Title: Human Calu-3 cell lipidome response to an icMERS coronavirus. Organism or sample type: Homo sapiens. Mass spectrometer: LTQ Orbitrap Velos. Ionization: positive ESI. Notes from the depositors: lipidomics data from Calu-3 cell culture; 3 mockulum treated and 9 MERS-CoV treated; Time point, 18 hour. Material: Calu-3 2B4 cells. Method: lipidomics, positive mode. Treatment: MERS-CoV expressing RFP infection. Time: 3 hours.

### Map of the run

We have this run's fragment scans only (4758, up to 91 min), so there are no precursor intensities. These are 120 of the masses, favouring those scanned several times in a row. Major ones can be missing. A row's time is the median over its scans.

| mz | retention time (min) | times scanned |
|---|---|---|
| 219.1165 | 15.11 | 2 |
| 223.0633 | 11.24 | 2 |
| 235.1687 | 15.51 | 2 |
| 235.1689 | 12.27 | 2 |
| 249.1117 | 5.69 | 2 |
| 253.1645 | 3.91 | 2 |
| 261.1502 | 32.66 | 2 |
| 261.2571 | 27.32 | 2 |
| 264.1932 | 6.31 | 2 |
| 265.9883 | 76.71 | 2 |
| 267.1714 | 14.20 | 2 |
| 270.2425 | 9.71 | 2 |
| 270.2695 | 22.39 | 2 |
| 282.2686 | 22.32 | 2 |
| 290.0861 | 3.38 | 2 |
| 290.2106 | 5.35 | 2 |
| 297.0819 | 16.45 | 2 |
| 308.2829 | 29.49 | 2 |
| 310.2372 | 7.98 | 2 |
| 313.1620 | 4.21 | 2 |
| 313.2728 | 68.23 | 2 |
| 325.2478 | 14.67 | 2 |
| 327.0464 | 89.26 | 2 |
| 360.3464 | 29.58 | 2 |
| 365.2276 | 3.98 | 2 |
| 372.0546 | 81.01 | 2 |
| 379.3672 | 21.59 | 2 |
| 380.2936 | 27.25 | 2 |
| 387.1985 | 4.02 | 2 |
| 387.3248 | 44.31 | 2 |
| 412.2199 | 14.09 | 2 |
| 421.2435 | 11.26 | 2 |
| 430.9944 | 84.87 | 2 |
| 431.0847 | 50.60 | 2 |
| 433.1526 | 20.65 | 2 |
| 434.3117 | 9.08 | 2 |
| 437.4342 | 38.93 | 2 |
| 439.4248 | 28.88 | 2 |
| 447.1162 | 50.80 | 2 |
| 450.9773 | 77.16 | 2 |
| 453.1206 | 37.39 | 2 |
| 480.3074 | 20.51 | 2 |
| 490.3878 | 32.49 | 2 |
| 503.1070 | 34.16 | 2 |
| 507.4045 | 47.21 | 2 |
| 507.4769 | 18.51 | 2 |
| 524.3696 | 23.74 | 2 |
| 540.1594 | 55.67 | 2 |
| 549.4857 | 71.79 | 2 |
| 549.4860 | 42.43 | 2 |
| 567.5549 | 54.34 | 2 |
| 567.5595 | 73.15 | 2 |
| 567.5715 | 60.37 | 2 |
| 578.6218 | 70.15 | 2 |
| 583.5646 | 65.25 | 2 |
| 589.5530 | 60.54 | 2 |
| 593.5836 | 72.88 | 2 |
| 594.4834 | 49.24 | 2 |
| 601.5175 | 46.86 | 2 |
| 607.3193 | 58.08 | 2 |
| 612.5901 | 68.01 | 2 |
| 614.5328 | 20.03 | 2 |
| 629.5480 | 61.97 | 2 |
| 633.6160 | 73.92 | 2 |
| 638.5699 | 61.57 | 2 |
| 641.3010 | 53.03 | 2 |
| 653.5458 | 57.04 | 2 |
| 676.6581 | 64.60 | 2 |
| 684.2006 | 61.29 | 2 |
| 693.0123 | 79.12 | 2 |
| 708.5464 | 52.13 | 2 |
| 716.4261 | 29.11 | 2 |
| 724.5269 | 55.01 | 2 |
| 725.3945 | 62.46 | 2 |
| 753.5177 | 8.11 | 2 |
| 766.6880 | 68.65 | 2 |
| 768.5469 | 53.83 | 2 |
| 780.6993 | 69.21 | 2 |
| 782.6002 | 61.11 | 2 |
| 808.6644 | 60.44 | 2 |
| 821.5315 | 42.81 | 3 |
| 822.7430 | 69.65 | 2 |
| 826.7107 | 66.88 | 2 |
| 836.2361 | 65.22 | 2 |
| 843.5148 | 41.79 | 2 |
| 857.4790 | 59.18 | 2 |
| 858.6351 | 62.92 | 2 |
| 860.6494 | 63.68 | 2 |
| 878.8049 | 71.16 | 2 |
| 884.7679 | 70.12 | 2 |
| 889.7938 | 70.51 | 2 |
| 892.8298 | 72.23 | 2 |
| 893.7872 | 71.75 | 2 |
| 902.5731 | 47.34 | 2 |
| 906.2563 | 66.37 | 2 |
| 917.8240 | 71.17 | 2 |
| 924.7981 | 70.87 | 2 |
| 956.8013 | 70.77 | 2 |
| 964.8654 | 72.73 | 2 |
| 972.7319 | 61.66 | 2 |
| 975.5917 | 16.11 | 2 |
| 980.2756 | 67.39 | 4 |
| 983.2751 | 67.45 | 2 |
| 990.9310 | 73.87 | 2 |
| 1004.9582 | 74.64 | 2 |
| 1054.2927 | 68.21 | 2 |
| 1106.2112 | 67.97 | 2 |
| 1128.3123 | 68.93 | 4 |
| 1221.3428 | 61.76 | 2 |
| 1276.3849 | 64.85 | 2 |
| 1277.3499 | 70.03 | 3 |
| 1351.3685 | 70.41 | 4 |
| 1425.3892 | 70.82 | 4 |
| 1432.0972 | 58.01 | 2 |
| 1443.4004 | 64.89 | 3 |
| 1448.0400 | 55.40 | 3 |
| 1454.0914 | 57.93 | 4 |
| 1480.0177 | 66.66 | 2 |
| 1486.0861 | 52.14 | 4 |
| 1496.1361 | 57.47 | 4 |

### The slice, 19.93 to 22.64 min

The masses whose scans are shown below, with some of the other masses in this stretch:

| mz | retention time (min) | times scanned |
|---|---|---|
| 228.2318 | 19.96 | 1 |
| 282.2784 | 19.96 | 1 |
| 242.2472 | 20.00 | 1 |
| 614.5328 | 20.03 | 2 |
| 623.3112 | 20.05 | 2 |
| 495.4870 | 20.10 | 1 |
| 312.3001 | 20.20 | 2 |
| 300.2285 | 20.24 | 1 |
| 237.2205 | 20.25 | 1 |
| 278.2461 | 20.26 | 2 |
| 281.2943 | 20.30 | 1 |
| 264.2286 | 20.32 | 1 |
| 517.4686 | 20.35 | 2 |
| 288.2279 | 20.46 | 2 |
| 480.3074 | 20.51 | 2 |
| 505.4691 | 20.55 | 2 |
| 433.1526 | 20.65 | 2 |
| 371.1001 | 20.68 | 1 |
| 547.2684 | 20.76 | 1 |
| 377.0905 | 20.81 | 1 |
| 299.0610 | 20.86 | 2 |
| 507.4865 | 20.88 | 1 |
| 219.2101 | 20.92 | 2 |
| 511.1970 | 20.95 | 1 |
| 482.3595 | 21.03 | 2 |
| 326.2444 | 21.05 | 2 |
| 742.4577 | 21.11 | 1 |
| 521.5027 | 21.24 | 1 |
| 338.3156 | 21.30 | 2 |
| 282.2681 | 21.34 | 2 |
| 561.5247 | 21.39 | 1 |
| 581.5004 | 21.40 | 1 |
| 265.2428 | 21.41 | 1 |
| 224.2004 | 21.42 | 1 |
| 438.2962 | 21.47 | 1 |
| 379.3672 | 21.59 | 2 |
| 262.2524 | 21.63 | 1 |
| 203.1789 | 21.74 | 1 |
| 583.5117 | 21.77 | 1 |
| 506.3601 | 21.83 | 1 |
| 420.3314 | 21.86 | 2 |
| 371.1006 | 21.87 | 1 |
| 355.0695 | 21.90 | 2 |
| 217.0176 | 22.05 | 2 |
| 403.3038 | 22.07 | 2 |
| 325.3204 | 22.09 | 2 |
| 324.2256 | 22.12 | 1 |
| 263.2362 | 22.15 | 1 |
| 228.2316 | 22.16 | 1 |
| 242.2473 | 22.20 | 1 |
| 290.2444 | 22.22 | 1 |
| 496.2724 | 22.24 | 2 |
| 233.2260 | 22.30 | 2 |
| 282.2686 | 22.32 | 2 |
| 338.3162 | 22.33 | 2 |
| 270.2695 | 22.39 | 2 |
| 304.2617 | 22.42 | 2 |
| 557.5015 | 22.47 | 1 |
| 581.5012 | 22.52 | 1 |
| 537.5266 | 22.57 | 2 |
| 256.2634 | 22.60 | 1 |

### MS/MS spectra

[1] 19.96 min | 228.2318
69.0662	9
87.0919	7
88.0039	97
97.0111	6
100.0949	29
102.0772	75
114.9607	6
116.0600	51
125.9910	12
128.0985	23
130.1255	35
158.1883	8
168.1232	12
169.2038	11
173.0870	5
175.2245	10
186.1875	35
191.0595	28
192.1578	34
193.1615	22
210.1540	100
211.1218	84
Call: Tentative composition C14H30NO+. A better scan would help confirm this. Some main peaks are unassigned, so the spectrum may be mixed.

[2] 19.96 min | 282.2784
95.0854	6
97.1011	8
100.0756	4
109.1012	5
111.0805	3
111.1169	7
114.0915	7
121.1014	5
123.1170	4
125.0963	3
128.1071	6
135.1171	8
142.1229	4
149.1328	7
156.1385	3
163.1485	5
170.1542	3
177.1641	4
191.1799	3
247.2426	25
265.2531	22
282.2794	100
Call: Tentatively the lipid FA 18:1 amide (C18H35NO, [M+H]+).
Peak formulas, by exact mass:
m/z 95.0854 C7H11+
m/z 97.1011 C7H13+
m/z 100.0756 C5H10NO+
m/z 109.1012 C8H13+
m/z 111.0805 C7H11O+
m/z 111.1169 C8H15+
m/z 114.0915 C6H12NO+
m/z 121.1014 C9H13+
m/z 123.1170 C9H15+
m/z 125.0963 C8H13O+
m/z 128.1071 C7H14NO+
m/z 135.1171 C10H15+
m/z 142.1229 C8H16NO+
m/z 149.1328 C11H17+
m/z 156.1385 C9H18NO+
m/z 170.1542 C10H20NO+
m/z 247.2426 C18H31+
m/z 265.2531 C18H33O+
m/z 282.2794 C18H36NO+ (precursor)

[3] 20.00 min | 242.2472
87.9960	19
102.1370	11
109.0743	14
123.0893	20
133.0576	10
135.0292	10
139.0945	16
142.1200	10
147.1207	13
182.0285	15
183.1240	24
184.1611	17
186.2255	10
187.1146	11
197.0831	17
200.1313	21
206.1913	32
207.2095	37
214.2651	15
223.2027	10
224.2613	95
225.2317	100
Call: Tentative composition C15H32NO+. Some main peaks are unassigned, so the spectrum may be mixed.

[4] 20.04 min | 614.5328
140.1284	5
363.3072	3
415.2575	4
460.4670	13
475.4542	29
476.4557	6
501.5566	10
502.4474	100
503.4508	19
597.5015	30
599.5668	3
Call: Reads as inorganic or metal-containing ion. A better scan would help confirm this.

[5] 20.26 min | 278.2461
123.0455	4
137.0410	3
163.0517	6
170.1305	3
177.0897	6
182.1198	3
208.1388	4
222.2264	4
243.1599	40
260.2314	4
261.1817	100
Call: Ion formula C18H32NO+; adduct and structure open. A better scan would help confirm this. Some main peaks are unassigned, so the spectrum may be mixed.

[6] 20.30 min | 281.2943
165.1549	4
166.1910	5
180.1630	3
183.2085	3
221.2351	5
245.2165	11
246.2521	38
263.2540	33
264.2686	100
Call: C18H37N2+; most likely C18H36N2 as [M+H]+. No structure assigned.
Peak formulas, by exact mass:
m/z 264.2686 C18H34N+

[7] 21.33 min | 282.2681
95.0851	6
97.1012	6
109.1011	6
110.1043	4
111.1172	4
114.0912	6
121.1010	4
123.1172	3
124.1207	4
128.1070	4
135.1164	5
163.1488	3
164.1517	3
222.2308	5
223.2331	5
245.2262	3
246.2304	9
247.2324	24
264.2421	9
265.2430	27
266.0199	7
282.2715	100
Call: Precursor loses NH3 to 265.2430, H2O + NH3 to 247.2324. No formula scored well. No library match.

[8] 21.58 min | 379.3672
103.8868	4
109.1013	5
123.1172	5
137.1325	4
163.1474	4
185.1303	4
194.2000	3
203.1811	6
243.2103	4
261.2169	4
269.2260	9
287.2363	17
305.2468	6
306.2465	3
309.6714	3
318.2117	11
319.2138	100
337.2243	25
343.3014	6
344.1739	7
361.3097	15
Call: Tentative composition C24H47N2O+. A better scan would help confirm this.

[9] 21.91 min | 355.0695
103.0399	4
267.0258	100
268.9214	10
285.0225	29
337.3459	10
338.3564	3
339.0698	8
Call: Reads as siloxane background ion. A better scan would help confirm this.

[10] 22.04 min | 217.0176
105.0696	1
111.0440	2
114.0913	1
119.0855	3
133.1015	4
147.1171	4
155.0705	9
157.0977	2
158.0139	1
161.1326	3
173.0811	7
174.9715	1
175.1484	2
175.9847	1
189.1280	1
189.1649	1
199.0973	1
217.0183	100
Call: Low-mass fragments fit 111.0440 C6H7O2+. No formula scored well. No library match.

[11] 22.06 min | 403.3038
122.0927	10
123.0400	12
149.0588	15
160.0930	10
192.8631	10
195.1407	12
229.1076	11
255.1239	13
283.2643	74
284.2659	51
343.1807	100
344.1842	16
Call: Tentative composition C22H43O6+. A better scan would help confirm this.

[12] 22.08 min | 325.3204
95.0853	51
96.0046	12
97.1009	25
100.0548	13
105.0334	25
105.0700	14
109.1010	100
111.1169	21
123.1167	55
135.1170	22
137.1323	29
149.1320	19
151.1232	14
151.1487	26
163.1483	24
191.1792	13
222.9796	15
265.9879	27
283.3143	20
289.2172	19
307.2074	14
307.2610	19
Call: Tentative composition C20H41N2O+.
Peak formulas, by exact mass:
m/z 95.0853 C7H11+
m/z 97.1009 C7H13+
m/z 105.0700 C8H9+
m/z 109.1010 C8H13+
m/z 111.1169 C8H15+
m/z 123.1167 C9H15+
m/z 135.1170 C10H15+
m/z 137.1323 C10H17+
m/z 149.1320 C11H17+
m/z 151.1232 C9H15N2+
m/z 151.1487 C11H19+
m/z 163.1483 C12H19+

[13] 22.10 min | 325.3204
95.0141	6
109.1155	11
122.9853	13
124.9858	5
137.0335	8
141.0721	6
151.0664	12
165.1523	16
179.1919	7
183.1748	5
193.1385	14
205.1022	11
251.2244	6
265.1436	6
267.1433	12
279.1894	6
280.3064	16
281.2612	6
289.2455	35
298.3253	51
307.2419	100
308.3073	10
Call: Tentative composition C20H41N2O+. A better scan would help confirm this. Some main peaks are unassigned, so the spectrum may be mixed.

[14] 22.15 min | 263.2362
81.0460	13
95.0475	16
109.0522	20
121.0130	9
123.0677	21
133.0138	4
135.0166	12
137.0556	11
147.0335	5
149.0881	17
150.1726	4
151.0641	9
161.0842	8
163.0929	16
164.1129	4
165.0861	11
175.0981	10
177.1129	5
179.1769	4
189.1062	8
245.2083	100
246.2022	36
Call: Ion formula C18H31O+; adduct and structure open. A better scan would help confirm this. Some main peaks are unassigned, so the spectrum may be mixed.

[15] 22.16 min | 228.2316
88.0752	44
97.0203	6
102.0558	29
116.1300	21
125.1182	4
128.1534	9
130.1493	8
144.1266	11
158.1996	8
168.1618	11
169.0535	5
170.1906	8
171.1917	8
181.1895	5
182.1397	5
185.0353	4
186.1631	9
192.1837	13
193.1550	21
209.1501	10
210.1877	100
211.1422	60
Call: Tentative composition C14H30NO+. Some main peaks are unassigned, so the spectrum may be mixed.

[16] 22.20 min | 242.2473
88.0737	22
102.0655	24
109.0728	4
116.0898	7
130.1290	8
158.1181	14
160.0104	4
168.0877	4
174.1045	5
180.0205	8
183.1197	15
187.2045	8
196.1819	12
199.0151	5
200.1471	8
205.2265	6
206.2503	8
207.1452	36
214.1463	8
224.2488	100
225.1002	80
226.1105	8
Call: Tentative composition C15H32NO+. A better scan would help confirm this. Some main peaks are unassigned, so the spectrum may be mixed.

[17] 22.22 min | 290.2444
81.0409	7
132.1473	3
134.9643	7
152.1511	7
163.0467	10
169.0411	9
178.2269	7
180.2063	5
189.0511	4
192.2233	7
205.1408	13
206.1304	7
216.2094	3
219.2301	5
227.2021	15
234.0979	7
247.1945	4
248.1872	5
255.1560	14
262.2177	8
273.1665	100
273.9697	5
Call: Ion formula C17H33NNaO+; adduct and structure open. Another ion of the same compound would help confirm this.

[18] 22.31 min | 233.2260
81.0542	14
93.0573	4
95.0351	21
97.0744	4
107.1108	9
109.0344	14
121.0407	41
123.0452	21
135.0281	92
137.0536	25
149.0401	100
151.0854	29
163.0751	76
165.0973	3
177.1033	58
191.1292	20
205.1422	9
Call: Ion formula C17H29+; adduct and structure open. A better scan would help confirm this. Some main peaks are unassigned, so the spectrum may be mixed.

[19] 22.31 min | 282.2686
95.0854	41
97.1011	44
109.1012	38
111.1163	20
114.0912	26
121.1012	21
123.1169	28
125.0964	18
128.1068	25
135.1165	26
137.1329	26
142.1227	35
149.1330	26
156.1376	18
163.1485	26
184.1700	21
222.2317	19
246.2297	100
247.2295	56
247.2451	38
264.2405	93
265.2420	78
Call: Precursor loses NH3 to 265.2420. No formula scored well. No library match.

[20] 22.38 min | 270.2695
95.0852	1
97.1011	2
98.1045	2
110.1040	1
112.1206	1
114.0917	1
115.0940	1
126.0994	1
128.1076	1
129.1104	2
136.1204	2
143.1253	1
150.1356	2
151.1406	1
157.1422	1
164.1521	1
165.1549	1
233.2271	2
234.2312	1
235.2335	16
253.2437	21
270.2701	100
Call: Precursor loses NH3 to 253.2437, H2O + NH3 to 235.2335. No formula scored well. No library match.

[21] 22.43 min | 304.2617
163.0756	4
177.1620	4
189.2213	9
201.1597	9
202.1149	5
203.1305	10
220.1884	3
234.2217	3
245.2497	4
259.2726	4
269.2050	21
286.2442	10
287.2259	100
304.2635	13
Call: Tentative composition C18H35NNaO+. Another ion of the same compound would help confirm this.

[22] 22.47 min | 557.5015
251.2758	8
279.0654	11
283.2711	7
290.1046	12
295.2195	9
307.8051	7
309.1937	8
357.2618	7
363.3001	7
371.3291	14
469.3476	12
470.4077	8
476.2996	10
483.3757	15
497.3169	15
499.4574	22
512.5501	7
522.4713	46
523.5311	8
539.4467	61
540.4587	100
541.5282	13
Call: Tentative composition C34H66N2NaO2+. Another ion of the same compound would help confirm this.

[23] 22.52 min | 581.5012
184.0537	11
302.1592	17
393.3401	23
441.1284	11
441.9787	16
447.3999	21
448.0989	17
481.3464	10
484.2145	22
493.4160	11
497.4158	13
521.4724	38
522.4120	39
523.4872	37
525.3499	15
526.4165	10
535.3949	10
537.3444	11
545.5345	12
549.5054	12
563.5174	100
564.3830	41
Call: Ion formula C36H66N2NaO2+; adduct and structure open. Another ion of the same compound would help confirm this.

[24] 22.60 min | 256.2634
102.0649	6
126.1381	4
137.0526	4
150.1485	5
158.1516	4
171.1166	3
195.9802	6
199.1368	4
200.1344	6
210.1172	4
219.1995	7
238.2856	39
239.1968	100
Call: Tentative composition C16H34NO+. A better scan would help confirm this. Some main peaks are unassigned, so the spectrum may be mixed.

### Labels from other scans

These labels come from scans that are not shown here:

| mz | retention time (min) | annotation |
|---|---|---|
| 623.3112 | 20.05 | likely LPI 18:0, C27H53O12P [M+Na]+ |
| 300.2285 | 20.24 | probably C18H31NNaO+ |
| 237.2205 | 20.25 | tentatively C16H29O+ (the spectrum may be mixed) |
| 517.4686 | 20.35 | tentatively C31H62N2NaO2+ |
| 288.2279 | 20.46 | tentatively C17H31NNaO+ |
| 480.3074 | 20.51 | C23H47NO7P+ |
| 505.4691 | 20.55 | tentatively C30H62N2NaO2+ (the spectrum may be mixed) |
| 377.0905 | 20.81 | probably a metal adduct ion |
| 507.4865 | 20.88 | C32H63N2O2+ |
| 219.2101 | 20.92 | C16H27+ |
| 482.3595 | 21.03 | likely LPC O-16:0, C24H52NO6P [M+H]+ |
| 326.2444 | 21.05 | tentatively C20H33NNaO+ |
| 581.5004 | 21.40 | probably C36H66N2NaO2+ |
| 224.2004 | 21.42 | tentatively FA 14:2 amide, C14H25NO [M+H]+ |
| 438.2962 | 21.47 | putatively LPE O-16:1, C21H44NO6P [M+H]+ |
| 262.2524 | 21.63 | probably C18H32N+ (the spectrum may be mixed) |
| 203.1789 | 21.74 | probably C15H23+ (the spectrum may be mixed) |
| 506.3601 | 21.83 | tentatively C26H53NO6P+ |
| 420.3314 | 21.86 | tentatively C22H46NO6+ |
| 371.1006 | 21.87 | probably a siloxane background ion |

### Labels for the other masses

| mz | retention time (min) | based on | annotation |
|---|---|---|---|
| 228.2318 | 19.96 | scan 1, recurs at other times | tentatively C14H30NO+ (the spectrum may be mixed) (perhaps background, or a peak's tail) |
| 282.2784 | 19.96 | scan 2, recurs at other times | tentatively FA 18:1 amide, C18H35NO [M+H]+, usually a lab contaminant (perhaps background, or a peak's tail) |
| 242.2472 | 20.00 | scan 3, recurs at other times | tentatively C15H32NO+ (the spectrum may be mixed) (perhaps background, or a peak's tail) |
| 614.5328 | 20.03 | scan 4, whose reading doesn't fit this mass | unlabelled |
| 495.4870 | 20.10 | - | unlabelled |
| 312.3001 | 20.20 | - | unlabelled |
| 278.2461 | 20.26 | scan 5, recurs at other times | probably C18H32NO+ (the spectrum may be mixed) (perhaps background, or a peak's tail) |
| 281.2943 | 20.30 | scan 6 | probably C18H36N2 [M+H]+ |
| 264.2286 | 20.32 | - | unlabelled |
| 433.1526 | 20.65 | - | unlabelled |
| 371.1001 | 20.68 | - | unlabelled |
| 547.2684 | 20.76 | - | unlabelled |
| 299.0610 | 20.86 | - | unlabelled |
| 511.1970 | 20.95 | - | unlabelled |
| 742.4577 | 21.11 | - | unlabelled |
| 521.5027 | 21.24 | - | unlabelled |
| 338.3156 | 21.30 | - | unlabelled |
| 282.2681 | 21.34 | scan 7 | unlabelled |
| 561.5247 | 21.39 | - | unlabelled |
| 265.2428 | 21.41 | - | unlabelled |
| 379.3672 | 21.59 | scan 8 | tentatively C24H47N2O+ |
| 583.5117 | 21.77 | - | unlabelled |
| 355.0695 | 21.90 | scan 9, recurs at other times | probably a siloxane background ion (perhaps background, or a peak's tail) |
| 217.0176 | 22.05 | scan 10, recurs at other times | unlabelled (perhaps background, or a peak's tail) |
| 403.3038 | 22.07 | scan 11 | tentatively C22H43O6+ |
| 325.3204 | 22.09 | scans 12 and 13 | tentatively C20H41N2O+ |
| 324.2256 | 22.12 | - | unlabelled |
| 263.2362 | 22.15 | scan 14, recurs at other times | probably C18H31O+ (the spectrum may be mixed) (perhaps background, or a peak's tail) |
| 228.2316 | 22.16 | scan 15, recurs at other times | tentatively C14H30NO+ (the spectrum may be mixed) (perhaps background, or a peak's tail) |
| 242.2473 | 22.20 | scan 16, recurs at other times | tentatively C15H32NO+ (the spectrum may be mixed) (perhaps background, or a peak's tail) |
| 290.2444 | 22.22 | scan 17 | probably C17H33NNaO+ |
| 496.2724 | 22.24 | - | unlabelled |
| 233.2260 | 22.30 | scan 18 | probably C17H29+ (the spectrum may be mixed) |
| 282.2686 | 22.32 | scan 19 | unlabelled |
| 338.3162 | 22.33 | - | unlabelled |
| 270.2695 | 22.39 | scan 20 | unlabelled |
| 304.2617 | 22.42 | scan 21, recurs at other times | tentatively C18H35NNaO+ (perhaps background, or a peak's tail) |
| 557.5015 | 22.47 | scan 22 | tentatively C34H66N2NaO2+ |
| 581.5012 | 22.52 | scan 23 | probably C36H66N2NaO2+ |
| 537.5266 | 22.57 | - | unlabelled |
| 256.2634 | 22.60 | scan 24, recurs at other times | tentatively C16H34NO+ (the spectrum may be mixed) (perhaps background, or a peak's tail) |